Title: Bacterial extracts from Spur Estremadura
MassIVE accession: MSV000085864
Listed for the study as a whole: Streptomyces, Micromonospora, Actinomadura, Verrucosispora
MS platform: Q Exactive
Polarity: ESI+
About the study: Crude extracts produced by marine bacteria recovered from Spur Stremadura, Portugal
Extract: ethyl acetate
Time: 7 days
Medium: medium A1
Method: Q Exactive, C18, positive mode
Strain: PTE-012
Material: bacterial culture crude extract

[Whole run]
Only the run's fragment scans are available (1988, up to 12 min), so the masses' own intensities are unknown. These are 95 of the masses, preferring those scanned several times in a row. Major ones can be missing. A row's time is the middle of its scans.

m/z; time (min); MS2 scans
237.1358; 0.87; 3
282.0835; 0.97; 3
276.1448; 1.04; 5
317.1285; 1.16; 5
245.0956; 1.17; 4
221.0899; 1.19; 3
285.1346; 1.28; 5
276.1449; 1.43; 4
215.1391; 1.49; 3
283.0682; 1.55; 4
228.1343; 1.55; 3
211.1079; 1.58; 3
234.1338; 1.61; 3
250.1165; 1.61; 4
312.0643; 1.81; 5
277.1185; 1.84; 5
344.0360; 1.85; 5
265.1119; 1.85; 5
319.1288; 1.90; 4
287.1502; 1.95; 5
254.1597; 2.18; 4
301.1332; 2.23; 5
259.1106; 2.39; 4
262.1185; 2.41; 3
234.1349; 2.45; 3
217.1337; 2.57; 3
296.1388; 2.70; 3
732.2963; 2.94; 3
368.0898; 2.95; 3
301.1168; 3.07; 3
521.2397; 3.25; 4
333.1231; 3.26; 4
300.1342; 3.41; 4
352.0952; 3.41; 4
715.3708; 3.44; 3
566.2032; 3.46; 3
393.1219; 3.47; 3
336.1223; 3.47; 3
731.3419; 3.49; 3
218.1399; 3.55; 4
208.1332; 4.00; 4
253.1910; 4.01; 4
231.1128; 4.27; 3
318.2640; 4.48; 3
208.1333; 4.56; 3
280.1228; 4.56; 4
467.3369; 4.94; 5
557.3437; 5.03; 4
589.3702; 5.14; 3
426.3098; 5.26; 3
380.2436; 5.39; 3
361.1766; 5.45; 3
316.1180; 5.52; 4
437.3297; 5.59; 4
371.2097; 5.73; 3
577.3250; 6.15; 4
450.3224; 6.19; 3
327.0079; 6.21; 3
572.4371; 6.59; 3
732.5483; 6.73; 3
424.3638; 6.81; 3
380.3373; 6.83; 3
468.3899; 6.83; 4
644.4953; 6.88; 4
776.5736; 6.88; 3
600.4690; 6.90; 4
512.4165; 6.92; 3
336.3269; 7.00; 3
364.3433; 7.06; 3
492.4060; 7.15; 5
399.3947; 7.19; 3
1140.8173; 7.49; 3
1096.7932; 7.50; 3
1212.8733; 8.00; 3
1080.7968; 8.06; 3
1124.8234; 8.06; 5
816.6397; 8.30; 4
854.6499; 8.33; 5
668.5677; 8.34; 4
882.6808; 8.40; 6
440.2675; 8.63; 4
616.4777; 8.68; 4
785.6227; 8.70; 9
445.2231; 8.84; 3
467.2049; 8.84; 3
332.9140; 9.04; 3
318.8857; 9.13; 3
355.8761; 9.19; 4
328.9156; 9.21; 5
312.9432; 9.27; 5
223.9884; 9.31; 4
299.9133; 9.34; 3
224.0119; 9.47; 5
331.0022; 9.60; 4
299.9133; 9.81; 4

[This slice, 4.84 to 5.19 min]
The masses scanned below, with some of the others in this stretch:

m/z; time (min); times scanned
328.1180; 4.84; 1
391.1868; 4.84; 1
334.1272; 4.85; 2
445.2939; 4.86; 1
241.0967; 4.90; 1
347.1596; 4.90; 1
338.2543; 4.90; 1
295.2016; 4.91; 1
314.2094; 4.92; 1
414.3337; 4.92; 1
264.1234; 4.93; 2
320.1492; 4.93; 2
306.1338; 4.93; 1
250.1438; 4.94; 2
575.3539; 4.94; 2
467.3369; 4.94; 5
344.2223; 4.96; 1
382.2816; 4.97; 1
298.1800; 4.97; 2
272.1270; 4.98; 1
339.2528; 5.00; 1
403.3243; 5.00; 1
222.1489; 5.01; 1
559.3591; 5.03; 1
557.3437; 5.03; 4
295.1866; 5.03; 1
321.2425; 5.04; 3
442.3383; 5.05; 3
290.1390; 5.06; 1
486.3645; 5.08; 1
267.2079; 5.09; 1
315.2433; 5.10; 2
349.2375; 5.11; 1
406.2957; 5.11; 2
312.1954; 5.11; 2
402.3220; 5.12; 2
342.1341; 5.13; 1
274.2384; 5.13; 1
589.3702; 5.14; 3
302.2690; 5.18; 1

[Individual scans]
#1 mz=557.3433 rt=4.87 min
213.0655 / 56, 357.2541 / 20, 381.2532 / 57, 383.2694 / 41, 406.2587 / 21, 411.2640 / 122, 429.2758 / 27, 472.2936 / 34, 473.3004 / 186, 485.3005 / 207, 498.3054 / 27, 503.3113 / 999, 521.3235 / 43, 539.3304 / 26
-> C28H49N2O9+; most likely C28H48N2O9 as [M+H]+. No structure assigned. Confidence 0.81.
Peaks: 213.0655 C12H9N2O2+ | 411.2640 C25H35N2O3+ | 473.3004 C27H41N2O5+ | 485.3005 C28H41N2O5+ | 503.3113 C28H43N2O6+ (loss of 3 H2O) | 521.3235 C28H45N2O7+ (loss of 2 H2O)

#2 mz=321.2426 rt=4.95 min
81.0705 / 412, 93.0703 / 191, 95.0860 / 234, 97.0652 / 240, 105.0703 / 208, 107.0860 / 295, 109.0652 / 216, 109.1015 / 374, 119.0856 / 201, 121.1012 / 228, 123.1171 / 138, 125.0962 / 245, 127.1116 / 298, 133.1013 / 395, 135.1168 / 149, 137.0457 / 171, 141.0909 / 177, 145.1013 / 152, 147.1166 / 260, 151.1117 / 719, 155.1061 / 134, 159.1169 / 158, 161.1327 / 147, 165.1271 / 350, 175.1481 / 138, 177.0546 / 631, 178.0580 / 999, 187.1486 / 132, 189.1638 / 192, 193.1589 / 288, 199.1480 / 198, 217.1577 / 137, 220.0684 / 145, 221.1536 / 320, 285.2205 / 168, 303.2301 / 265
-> Losses from the precursor: 2 H2O to 285.2205. By mass alone: 161.1327 C12H17+, 159.1169 C12H15+, 147.1166 C11H15+, 145.1013 C11H13+, 135.1168 C10H15+, 133.1013 C10H13+, 123.1171 C9H15+, 121.1012 C9H13+, 119.0856 C9H11+, 109.1015 C8H13+, 109.0652 C7H9O+, 107.0860 C8H11+, 105.0703 C8H9+, 97.0652 C6H9O+, 95.0860 C7H11+, 93.0703 C7H9+, 81.0705 C6H9+.

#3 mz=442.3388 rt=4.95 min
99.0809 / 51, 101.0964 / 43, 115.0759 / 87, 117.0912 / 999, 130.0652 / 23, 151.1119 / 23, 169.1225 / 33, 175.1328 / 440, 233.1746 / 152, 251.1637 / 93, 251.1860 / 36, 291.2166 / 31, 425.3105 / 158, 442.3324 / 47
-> Likely PPG (7), CC(O)COC(C)COC(C)COC(C)COC(C)COC(C)COC(C)CO (C21H44O8, [M+NH4]+). Confidence 0.75.
Peaks: 99.0809 C6H11O+ | 101.0964 C6H13O+ | 115.0759 C6H11O2+ | 117.0912 C6H13O2+ | 175.1328 C9H19O3+ | 233.1746 C12H25O4+ | 425.3105 C21H45O8+ (loss of NH3)
Ranked candidates for C21H44O8 [M+NH4]+: PPG (7), CC(O)COC(C)COC(C)COC(C)COC(C)COC(C)COC(C)CO 0.75 | CC(O)COCC(C)OCC(C)OCC(C)OCC(C)OCC(C)OCC(C)O 0.04 | other 0.21

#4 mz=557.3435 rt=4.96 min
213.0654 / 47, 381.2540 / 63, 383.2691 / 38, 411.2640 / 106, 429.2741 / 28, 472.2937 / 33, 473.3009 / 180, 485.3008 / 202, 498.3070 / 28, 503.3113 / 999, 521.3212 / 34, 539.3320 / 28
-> C28H49N2O9+; most likely C28H48N2O9 as [M+H]+. No structure assigned. Confidence 0.81.
Peaks: 213.0654 C12H9N2O2+ | 411.2640 C25H35N2O3+ | 473.3009 C27H41N2O5+ | 485.3008 C28H41N2O5+ | 503.3113 C28H43N2O6+ (loss of 3 H2O)

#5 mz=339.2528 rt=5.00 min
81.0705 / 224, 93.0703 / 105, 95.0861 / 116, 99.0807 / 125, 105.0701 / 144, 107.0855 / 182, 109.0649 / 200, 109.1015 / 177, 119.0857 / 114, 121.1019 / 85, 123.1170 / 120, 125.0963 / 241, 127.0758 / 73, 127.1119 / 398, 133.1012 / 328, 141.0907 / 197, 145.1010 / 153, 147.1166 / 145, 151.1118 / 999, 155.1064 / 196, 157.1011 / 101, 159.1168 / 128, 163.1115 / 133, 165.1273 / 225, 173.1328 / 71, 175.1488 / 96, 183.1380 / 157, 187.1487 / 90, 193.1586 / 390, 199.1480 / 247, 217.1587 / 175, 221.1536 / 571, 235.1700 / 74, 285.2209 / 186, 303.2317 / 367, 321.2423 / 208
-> Composition C20H35O4+; not identified further. Confidence 1.00.
Peaks: 81.0705 C6H9+ | 93.0703 C7H9+ | 95.0861 C7H11+ | 99.0807 C6H11O+ | 105.0701 C8H9+ | 107.0855 C8H11+ | 109.0649 C7H9O+ | 109.1015 C8H13+ | 119.0857 C9H11+ | 121.1019 C9H13+ | 123.1170 C9H15+ | 125.0963 C8H13O+ | 127.0758 C7H11O2+ | 127.1119 C8H15O+ | 133.1012 C10H13+ | 141.0907 C8H13O2+ (loss of C12H22O2) | 145.1010 C11H13+ | 147.1166 C11H15+ (loss of C9H20O4) | 151.1118 C10H15O+ (loss of C10H20O3) | 155.1064 C9H15O2+ (loss of C11H20O2) | 157.1011 C12H13+ | 159.1168 C12H15+ | 163.1115 C11H15O+ (loss of C9H20O3) | 165.1273 C11H17O+ (loss of C9H18O3) | 173.1328 C13H17+ | 175.1488 C13H19+ (loss of C7H16O4) | 183.1380 C11H19O2+ (loss of C9H16O2) | 193.1586 C13H21O+ (loss of C7H14O3) | 221.1536 C14H21O2+ (loss of C6H14O2) | 235.1700 C15H23O2+ (loss of C5H12O2) | 285.2209 C20H29O+ (loss of 3 H2O) | 303.2317 C20H31O2+ (loss of 2 H2O) | 321.2423 C20H33O3+ (loss of H2O)

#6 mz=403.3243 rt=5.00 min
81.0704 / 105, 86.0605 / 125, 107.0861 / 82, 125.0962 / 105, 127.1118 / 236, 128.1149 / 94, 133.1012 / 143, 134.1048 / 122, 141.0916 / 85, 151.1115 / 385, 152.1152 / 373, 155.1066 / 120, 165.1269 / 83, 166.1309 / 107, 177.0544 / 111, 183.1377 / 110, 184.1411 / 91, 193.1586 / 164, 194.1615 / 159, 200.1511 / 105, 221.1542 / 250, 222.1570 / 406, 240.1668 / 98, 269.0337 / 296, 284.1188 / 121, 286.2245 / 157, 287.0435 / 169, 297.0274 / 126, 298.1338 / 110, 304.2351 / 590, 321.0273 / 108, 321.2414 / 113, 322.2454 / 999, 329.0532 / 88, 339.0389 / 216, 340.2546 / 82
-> By mass alone: 141.0916 C8H13O2+, 133.1012 C10H13+, 107.0861 C8H11+, 86.0605 C4H8NO+, 81.0704 C6H9+.

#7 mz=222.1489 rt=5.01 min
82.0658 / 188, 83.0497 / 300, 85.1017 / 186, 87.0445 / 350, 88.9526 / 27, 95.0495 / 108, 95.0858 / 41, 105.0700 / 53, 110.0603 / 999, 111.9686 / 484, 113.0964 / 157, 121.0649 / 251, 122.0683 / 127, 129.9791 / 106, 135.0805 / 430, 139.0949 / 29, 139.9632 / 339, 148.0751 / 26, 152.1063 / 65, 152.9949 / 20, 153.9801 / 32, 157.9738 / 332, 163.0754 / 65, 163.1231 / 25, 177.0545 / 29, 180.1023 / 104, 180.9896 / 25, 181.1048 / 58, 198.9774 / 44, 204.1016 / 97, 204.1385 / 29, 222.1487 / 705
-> Composition C13H20NO2+; not identified further. Confidence 0.97.
Peaks: 82.0658 C5H8N+ (loss of C8H12O2) | 83.0497 C5H7O+ (loss of C8H13NO) | 85.1017 C6H13+ (loss of C7H7NO2) | 87.0445 C4H7O2+ (loss of C9H13N) | 95.0495 C6H7O+ (loss of C7H13NO) | 95.0858 C7H11+ (loss of C6H9NO2) | 105.0700 C8H9+ (loss of C5H11NO2) | 110.0603 C6H8NO+ (loss of C7H12O) | 113.0964 C7H13O+ (loss of C6H7NO) | 121.0649 C8H9O+ (loss of C5H11NO) | 135.0805 C9H11O+ (loss of C4H9NO) | 152.1063 C9H14NO+ (loss of C4H6O) | 163.0754 C10H11O2+ (loss of C3H9N) | 180.1023 C10H14NO2+ (loss of C3H6) | 222.1487 precursor

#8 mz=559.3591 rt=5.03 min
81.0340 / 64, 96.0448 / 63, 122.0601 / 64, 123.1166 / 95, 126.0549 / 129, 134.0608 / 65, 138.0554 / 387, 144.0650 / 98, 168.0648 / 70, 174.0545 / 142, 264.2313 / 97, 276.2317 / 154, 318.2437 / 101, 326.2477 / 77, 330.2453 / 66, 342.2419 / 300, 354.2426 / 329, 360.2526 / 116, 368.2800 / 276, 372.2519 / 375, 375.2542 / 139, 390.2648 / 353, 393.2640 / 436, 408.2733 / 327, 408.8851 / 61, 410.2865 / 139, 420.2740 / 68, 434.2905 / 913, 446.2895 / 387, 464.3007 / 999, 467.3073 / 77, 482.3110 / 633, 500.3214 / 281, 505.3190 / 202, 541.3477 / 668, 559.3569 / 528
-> Best ion formula, uncertain: C28H51N2O9+. Confidence 0.55.
Peaks: 81.0340 C5H5O+ | 96.0448 C5H6NO+ | 122.0601 C7H8NO+ | 123.1166 C9H15+ | 126.0549 C6H8NO2+ | 134.0608 C8H8NO+ | 138.0554 C7H8NO2+ | 144.0650 C6H10NO3+ | 168.0648 C8H10NO3+ | 174.0545 C10H8NO2+ | 264.2313 C17H30NO+ | 276.2317 C18H30NO+ | 318.2437 C20H32NO2+ | 368.2800 C21H38NO4+ (loss of C7H13NO5) | 393.2640 C23H37O5+ (loss of C5H14N2O4) | 408.2733 C23H38NO5+ (loss of C5H13NO4) | 434.2905 C25H40NO5+ | 446.2895 C26H40NO5+ | 464.3007 C26H42NO6+ | 482.3110 C26H44NO7+ (loss of C2H7NO2) | 500.3214 C26H46NO8+ (loss of C2H5NO) | 541.3477 C28H49N2O8+ (loss of H2O) | 559.3569 precursor

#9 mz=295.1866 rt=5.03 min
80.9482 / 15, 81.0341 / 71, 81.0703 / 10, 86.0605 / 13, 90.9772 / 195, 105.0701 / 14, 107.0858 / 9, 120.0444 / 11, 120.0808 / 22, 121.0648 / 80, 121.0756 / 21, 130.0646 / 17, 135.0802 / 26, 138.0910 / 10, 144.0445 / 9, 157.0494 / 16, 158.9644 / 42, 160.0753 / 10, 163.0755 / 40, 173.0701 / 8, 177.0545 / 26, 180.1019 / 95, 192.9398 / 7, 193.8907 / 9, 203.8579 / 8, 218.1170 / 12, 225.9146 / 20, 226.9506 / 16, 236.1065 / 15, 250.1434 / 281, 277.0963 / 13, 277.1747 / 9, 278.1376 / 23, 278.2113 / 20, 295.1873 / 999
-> By mass alone: 81.0341 C5H5O+.

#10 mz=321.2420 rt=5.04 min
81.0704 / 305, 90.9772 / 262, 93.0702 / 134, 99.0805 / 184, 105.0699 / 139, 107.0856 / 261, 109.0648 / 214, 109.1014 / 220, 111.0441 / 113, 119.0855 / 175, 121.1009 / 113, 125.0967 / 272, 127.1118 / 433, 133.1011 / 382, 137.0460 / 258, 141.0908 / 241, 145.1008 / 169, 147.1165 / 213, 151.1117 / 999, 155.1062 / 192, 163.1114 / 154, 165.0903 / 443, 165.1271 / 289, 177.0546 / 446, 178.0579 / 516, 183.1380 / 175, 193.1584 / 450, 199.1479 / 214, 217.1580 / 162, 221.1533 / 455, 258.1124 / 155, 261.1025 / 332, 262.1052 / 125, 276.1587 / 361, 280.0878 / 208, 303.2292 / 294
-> Composition C20H33O3+; not identified further. Confidence 1.00.
Peaks: 81.0704 C6H9+ | 93.0702 C7H9+ | 99.0805 C6H11O+ | 105.0699 C8H9+ | 107.0856 C8H11+ | 109.0648 C7H9O+ | 109.1014 C8H13+ | 111.0441 C6H7O2+ | 119.0855 C9H11+ | 121.1009 C9H13+ | 125.0967 C8H13O+ (loss of C12H20O2) | 127.1118 C8H15O+ (loss of C12H18O2) | 133.1011 C10H13+ (loss of C10H20O3) | 141.0908 C8H13O2+ (loss of C12H20O) | 145.1008 C11H13+ (loss of C9H20O3) | 147.1165 C11H15+ (loss of C9H18O3) | 151.1117 C10H15O+ (loss of C10H18O2) | 155.1062 C9H15O2+ (loss of C11H18O) | 163.1114 C11H15O+ (loss of C9H18O2) | 165.0903 C10H13O2+ (loss of C10H20O) | 165.1271 C11H17O+ (loss of C9H16O2) | 183.1380 C11H19O2+ (loss of C9H14O) | 193.1584 C13H21O+ (loss of C7H12O2) | 217.1580 C15H21O+ (loss of C5H12O2) | 221.1533 C14H21O2+ (loss of C6H12O)

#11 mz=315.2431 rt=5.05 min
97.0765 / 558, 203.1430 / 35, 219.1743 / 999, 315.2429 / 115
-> Best ion formula, uncertain: C20H31N2O+. Confidence 0.82. Class: Benzene and substituted derivatives.
Peaks: 97.0765 C5H9N2+ | 219.1743 C15H23O+ (loss of C5H8N2) | 315.2429 precursor

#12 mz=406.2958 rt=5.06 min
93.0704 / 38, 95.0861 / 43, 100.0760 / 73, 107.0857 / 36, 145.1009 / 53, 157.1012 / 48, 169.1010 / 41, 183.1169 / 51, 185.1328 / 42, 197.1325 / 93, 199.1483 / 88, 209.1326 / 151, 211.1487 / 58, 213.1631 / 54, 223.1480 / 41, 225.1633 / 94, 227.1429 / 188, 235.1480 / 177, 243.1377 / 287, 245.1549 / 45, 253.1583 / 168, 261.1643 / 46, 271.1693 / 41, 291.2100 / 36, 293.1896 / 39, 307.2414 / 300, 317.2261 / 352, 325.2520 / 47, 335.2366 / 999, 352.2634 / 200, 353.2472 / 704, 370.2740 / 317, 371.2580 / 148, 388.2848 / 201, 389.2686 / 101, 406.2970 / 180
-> Composition C24H40NO4+; not identified further. Confidence 0.99.
Peaks: 95.0861 C7H11+ | 100.0760 C5H10NO+ | 145.1009 C11H13+ | 157.1012 C12H13+ | 169.1010 C13H13+ | 183.1169 C14H15+ | 185.1328 C14H17+ | 197.1325 C15H17+ | 199.1483 C15H19+ | 209.1326 C16H17+ | 211.1487 C16H19+ | 213.1631 C16H21+ (loss of C8H19NO4) | 223.1480 C17H19+ | 245.1549 C16H21O2+ (loss of C8H19NO2) | 307.2414 C23H31+ | 317.2261 C24H29+ | 325.2520 C23H33O+ | 335.2366 C24H31O+ | 352.2634 C24H34NO+ (loss of 3 H2O) | 353.2472 C24H33O2+ (loss of 2 H2O + NH3) | 370.2740 C24H36NO2+ (loss of 2 H2O) | 371.2580 C24H35O3+ (loss of H2O + NH3) | 388.2848 C24H38NO3+ (loss of H2O) | 389.2686 C24H37O4+ (loss of NH3) | 406.2970 precursor

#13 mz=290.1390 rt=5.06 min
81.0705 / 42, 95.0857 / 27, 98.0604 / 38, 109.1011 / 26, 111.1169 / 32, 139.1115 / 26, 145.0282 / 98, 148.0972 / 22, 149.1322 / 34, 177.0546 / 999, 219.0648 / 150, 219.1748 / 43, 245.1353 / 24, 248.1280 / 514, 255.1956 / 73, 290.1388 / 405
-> C16H20NO4+; most likely C16H19NO4 as [M+H]+. No structure assigned. Confidence 0.94. Class: Cinnamic acids and derivatives.
Peaks: 81.0705 C6H9+ | 145.0282 C9H5O2+ (loss of C7H15NO2) | 177.0546 C10H9O3+ (loss of C6H11NO) | 219.0648 C12H11O4+ (loss of C4H9N) | 248.1280 C14H18NO3+ (loss of C2H2O) | 290.1388 precursor
Ranked candidates for C16H19NO4 [M+H]+: COc1cc(C=CC(=O)N2CCCC2)ccc1OC(C)=O (in silico) 0.21 | other 0.79

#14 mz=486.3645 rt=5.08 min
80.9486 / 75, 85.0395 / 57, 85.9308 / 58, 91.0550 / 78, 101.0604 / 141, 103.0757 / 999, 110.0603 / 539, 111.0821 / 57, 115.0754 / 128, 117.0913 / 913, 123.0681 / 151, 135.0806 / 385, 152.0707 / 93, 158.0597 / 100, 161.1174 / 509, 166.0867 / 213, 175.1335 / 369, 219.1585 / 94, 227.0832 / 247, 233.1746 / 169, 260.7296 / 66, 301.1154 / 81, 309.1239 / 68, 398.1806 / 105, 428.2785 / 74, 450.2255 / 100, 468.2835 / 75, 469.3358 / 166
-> Composition C23H52NO9+; not identified further. Confidence 0.99.
Peaks: 91.0550 C7H7+ | 101.0604 C5H9O2+ | 103.0757 C5H11O2+ | 115.0754 C6H11O2+ | 117.0913 C6H13O2+ | 135.0806 C9H11O+ | 152.0707 C8H10NO2+ | 158.0597 C10H8NO+ | 161.1174 C8H17O3+ | 166.0867 C9H12NO2+ | 175.1335 C9H19O3+ | 219.1585 C11H23O4+ | 233.1746 C12H25O4+ | 469.3358 C23H49O9+ (loss of NH3)

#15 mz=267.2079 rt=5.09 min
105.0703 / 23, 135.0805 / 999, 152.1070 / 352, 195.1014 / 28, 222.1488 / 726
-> Ranked ion formulas (unconfirmed): C15H27N2O2+, score 0.42.

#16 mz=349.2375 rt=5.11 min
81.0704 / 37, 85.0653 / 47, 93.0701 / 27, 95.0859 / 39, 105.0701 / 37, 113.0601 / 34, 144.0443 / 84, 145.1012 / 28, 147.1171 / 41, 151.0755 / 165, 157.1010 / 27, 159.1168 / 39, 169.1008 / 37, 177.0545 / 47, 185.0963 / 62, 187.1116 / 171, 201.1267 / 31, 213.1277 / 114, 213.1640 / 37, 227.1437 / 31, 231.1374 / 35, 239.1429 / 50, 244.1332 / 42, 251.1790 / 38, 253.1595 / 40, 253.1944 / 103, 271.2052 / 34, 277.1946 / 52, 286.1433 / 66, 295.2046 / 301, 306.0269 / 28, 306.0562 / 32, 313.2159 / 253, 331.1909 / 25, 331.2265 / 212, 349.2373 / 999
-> Composition C21H33O4+; not identified further. Confidence 1.00.
Peaks: 81.0704 C6H9+ | 85.0653 C5H9O+ | 93.0701 C7H9+ | 95.0859 C7H11+ | 105.0701 C8H9+ | 113.0601 C6H9O2+ | 145.1012 C11H13+ | 147.1171 C11H15+ | 151.0755 C9H11O2+ (loss of C12H22O2) | 157.1010 C12H13+ (loss of C9H20O4) | 159.1168 C12H15+ (loss of C9H18O4) | 169.1008 C13H13+ | 177.0545 C10H9O3+ (loss of C11H24O) | 185.0963 C13H13O+ | 187.1116 C13H15O+ (loss of C8H18O3) | 201.1267 C14H17O+ (loss of C7H16O3) | 213.1640 C16H21+ (loss of C5H12O4) | 231.1374 C15H19O2+ (loss of C6H14O2) | 251.1790 C19H23+ | 253.1595 C18H21O+ | 253.1944 C19H25+ | 271.2052 C19H27O+ (loss of C2H6O3) | 277.1946 C21H25+ | 295.2046 C21H27O+ (loss of 3 H2O) | 313.2159 C21H29O2+ (loss of 2 H2O) | 331.2265 C21H31O3+ (loss of H2O) | 349.2373 precursor

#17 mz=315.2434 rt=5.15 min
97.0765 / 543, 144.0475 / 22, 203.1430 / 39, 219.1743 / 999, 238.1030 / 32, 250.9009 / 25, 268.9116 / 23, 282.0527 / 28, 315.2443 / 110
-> Best ion formula, uncertain: C20H31N2O+. Confidence 0.82. Class: Benzene and substituted derivatives.
Peaks: 97.0765 C5H9N2+ | 219.1743 C15H23O+ (loss of C5H8N2) | 315.2443 precursor

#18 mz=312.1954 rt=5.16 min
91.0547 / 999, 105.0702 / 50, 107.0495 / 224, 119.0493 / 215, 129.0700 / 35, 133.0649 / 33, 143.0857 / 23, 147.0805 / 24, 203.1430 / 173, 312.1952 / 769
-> Best ion formula, uncertain: C20H26NO2+. Confidence 0.50.
Peaks: 91.0547 C7H7+ | 105.0702 C8H9+ | 107.0495 C7H7O+ | 119.0493 C8H7O+ (loss of C12H19NO) | 203.1430 C14H19O+ (loss of C6H7NO) | 312.1952 precursor

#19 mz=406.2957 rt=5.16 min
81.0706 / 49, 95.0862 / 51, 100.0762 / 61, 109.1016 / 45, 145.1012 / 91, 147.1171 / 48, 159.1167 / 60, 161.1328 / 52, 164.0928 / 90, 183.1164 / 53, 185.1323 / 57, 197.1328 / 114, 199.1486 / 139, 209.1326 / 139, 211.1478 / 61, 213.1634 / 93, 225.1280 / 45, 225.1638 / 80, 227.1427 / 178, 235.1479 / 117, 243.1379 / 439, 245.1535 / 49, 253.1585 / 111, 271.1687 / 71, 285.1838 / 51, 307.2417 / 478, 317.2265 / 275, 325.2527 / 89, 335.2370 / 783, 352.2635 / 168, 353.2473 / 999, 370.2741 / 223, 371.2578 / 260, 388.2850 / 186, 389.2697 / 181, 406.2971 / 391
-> Composition C24H40NO4+; not identified further. Confidence 0.98.
Peaks: 81.0706 C6H9+ | 95.0862 C7H11+ | 100.0762 C5H10NO+ | 109.1016 C8H13+ | 145.1012 C11H13+ | 147.1171 C11H15+ | 159.1167 C12H15+ | 161.1328 C12H17+ | 164.0928 C6H14NO4+ | 183.1164 C14H15+ | 185.1323 C14H17+ | 197.1328 C15H17+ | 199.1486 C15H19+ | 209.1326 C16H17+ | 211.1478 C16H19+ | 213.1634 C16H21+ (loss of C8H19NO4) | 245.1535 C16H21O2+ (loss of C8H19NO2) | 307.2417 C23H31+ | 317.2265 C24H29+ | 325.2527 C23H33O+ | 335.2370 C24H31O+ | 352.2635 C24H34NO+ (loss of 3 H2O) | 353.2473 C24H33O2+ (loss of 2 H2O + NH3) | 370.2741 C24H36NO2+ (loss of 2 H2O) | 371.2578 C24H35O3+ (loss of H2O + NH3) | 388.2850 C24H38NO3+ (loss of H2O) | 389.2697 C24H37O4+ (loss of NH3) | 406.2971 precursor

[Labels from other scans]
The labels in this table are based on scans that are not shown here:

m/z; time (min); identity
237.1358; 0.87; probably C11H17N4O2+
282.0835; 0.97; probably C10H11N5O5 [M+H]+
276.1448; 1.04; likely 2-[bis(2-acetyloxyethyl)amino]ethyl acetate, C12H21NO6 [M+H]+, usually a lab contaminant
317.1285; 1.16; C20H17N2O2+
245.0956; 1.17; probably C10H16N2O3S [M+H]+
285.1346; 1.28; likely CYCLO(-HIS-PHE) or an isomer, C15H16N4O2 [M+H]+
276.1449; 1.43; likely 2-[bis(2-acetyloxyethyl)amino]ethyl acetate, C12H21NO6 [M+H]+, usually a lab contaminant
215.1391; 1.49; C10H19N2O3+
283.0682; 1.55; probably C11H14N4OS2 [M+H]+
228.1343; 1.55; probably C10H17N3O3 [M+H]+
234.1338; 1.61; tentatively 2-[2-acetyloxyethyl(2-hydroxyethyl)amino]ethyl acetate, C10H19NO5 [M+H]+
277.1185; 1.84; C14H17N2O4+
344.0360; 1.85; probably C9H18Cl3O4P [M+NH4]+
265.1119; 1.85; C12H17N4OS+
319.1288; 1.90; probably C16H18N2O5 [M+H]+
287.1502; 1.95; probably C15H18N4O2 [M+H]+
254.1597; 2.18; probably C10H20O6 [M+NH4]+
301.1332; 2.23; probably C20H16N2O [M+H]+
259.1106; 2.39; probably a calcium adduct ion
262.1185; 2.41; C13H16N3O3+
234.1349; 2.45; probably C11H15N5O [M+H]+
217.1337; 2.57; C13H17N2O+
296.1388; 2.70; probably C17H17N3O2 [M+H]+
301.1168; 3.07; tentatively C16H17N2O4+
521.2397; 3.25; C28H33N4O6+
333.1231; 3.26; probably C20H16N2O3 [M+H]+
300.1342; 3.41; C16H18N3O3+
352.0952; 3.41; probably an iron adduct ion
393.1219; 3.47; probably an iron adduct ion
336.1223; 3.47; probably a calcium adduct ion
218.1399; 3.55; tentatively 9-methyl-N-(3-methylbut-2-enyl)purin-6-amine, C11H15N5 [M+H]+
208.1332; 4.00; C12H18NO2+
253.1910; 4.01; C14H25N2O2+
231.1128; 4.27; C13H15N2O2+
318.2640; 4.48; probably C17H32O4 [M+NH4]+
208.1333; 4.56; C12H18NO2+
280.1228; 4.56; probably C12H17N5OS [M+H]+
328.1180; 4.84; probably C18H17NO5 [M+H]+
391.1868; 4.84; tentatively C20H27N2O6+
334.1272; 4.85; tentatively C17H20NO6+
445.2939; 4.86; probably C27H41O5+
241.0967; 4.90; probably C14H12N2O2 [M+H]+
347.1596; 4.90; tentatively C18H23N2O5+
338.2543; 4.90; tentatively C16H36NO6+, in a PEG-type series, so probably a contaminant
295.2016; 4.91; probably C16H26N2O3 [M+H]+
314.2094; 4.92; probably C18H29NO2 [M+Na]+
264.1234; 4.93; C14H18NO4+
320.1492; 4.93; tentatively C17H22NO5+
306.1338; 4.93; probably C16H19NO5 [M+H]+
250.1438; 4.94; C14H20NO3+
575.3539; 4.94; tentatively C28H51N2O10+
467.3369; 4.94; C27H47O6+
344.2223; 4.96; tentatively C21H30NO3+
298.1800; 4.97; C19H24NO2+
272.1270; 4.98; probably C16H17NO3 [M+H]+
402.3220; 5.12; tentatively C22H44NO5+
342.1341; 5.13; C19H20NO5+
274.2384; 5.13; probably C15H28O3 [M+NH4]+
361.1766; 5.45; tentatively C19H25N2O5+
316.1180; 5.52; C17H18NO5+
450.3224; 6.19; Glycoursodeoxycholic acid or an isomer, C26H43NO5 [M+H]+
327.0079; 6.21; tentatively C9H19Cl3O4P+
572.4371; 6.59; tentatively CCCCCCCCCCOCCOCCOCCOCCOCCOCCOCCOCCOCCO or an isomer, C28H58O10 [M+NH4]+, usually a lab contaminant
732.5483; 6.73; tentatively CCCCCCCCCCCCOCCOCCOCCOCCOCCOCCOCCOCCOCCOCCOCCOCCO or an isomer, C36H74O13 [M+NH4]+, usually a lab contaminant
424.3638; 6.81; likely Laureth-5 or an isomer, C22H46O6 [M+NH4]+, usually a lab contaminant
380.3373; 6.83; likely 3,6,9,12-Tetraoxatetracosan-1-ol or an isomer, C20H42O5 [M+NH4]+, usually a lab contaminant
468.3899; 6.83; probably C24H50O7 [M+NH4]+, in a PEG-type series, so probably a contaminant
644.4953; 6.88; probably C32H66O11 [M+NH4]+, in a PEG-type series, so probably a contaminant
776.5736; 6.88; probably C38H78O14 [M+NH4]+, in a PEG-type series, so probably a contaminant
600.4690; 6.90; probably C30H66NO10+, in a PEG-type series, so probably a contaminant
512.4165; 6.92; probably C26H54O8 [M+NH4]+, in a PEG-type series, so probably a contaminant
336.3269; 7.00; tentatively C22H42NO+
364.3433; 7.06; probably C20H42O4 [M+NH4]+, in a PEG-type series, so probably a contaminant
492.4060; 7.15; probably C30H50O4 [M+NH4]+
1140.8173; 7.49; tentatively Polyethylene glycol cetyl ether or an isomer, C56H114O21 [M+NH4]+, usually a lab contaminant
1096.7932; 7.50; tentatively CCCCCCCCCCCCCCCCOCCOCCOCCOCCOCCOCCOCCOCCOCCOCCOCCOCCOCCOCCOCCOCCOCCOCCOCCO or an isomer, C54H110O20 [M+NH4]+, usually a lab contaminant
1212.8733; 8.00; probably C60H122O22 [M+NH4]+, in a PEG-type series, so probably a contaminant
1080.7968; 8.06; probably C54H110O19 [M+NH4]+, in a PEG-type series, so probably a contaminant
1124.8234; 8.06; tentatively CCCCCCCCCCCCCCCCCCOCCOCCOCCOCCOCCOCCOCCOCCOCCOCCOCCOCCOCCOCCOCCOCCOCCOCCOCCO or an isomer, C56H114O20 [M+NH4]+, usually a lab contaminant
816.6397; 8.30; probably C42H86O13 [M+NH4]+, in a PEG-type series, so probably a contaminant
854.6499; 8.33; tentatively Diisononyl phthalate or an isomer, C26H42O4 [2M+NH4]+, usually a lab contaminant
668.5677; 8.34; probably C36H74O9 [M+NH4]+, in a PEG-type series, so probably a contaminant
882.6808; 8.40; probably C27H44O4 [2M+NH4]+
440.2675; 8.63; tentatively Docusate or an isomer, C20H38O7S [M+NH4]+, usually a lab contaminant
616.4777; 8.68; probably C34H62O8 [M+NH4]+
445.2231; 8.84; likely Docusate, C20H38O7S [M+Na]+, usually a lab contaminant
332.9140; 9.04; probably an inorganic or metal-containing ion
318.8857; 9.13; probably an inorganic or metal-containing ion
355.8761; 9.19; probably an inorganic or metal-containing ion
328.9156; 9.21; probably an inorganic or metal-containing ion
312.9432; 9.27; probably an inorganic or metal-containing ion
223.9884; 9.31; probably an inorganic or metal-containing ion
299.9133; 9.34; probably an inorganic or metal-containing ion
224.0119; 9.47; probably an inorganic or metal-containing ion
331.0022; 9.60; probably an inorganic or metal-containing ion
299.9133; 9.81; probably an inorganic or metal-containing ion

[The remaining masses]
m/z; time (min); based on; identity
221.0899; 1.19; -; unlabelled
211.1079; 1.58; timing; probably [M+H-NH3]+ of the molecule that gives 228.1343 (C10H17N3O3)
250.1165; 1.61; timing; probably [M+Na]+ of the molecule that gives 228.1343 (C10H17N3O3)
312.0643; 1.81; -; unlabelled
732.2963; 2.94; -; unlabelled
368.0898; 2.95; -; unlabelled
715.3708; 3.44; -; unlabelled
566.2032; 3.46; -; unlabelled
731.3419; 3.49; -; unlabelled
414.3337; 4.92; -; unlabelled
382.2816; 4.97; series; probably an ethoxylated polymer, in a series with steps of C2H4O
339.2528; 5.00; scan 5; C20H35O4+
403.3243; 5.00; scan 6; unlabelled
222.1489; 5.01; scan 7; C13H20NO2+
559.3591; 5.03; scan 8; tentatively C28H51N2O9+
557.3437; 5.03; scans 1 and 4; probably C28H48N2O9 [M+H]+
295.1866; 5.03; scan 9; unlabelled
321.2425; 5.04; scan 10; C20H33O3+
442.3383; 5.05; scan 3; likely PPG (7), C21H44O8 [M+NH4]+, usually a lab contaminant
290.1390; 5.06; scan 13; probably C16H19NO4 [M+H]+
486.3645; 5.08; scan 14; C23H52NO9+
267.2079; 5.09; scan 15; unlabelled
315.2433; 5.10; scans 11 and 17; tentatively C20H31N2O+
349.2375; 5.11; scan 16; C21H33O4+
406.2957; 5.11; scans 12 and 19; C24H40NO4+
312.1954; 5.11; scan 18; tentatively C20H26NO2+
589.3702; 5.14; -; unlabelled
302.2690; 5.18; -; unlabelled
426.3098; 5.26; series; probably an ethoxylated polymer, in a series with steps of C2H4O
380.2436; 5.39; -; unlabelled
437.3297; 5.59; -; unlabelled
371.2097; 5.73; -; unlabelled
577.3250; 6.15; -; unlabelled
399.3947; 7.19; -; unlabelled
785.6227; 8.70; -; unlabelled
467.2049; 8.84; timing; probably [M+2Na-H]+ of the molecule that gives 445.2231 (likely Docusate), usually a lab contaminant

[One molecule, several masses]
- At 1.55 min, 3 masses probably come from one molecule, C10H17N3O3: 228.1343 [M+H]+, 250.1165 [M+Na]+ and 211.1079 [M+H-NH3]+.
- At 8.84 min, 2 masses probably come from one molecule, likely Docusate (C20H38O7S), usually a lab contaminant: 445.2231 [M+Na]+ and 467.2049 [M+2Na-H]+.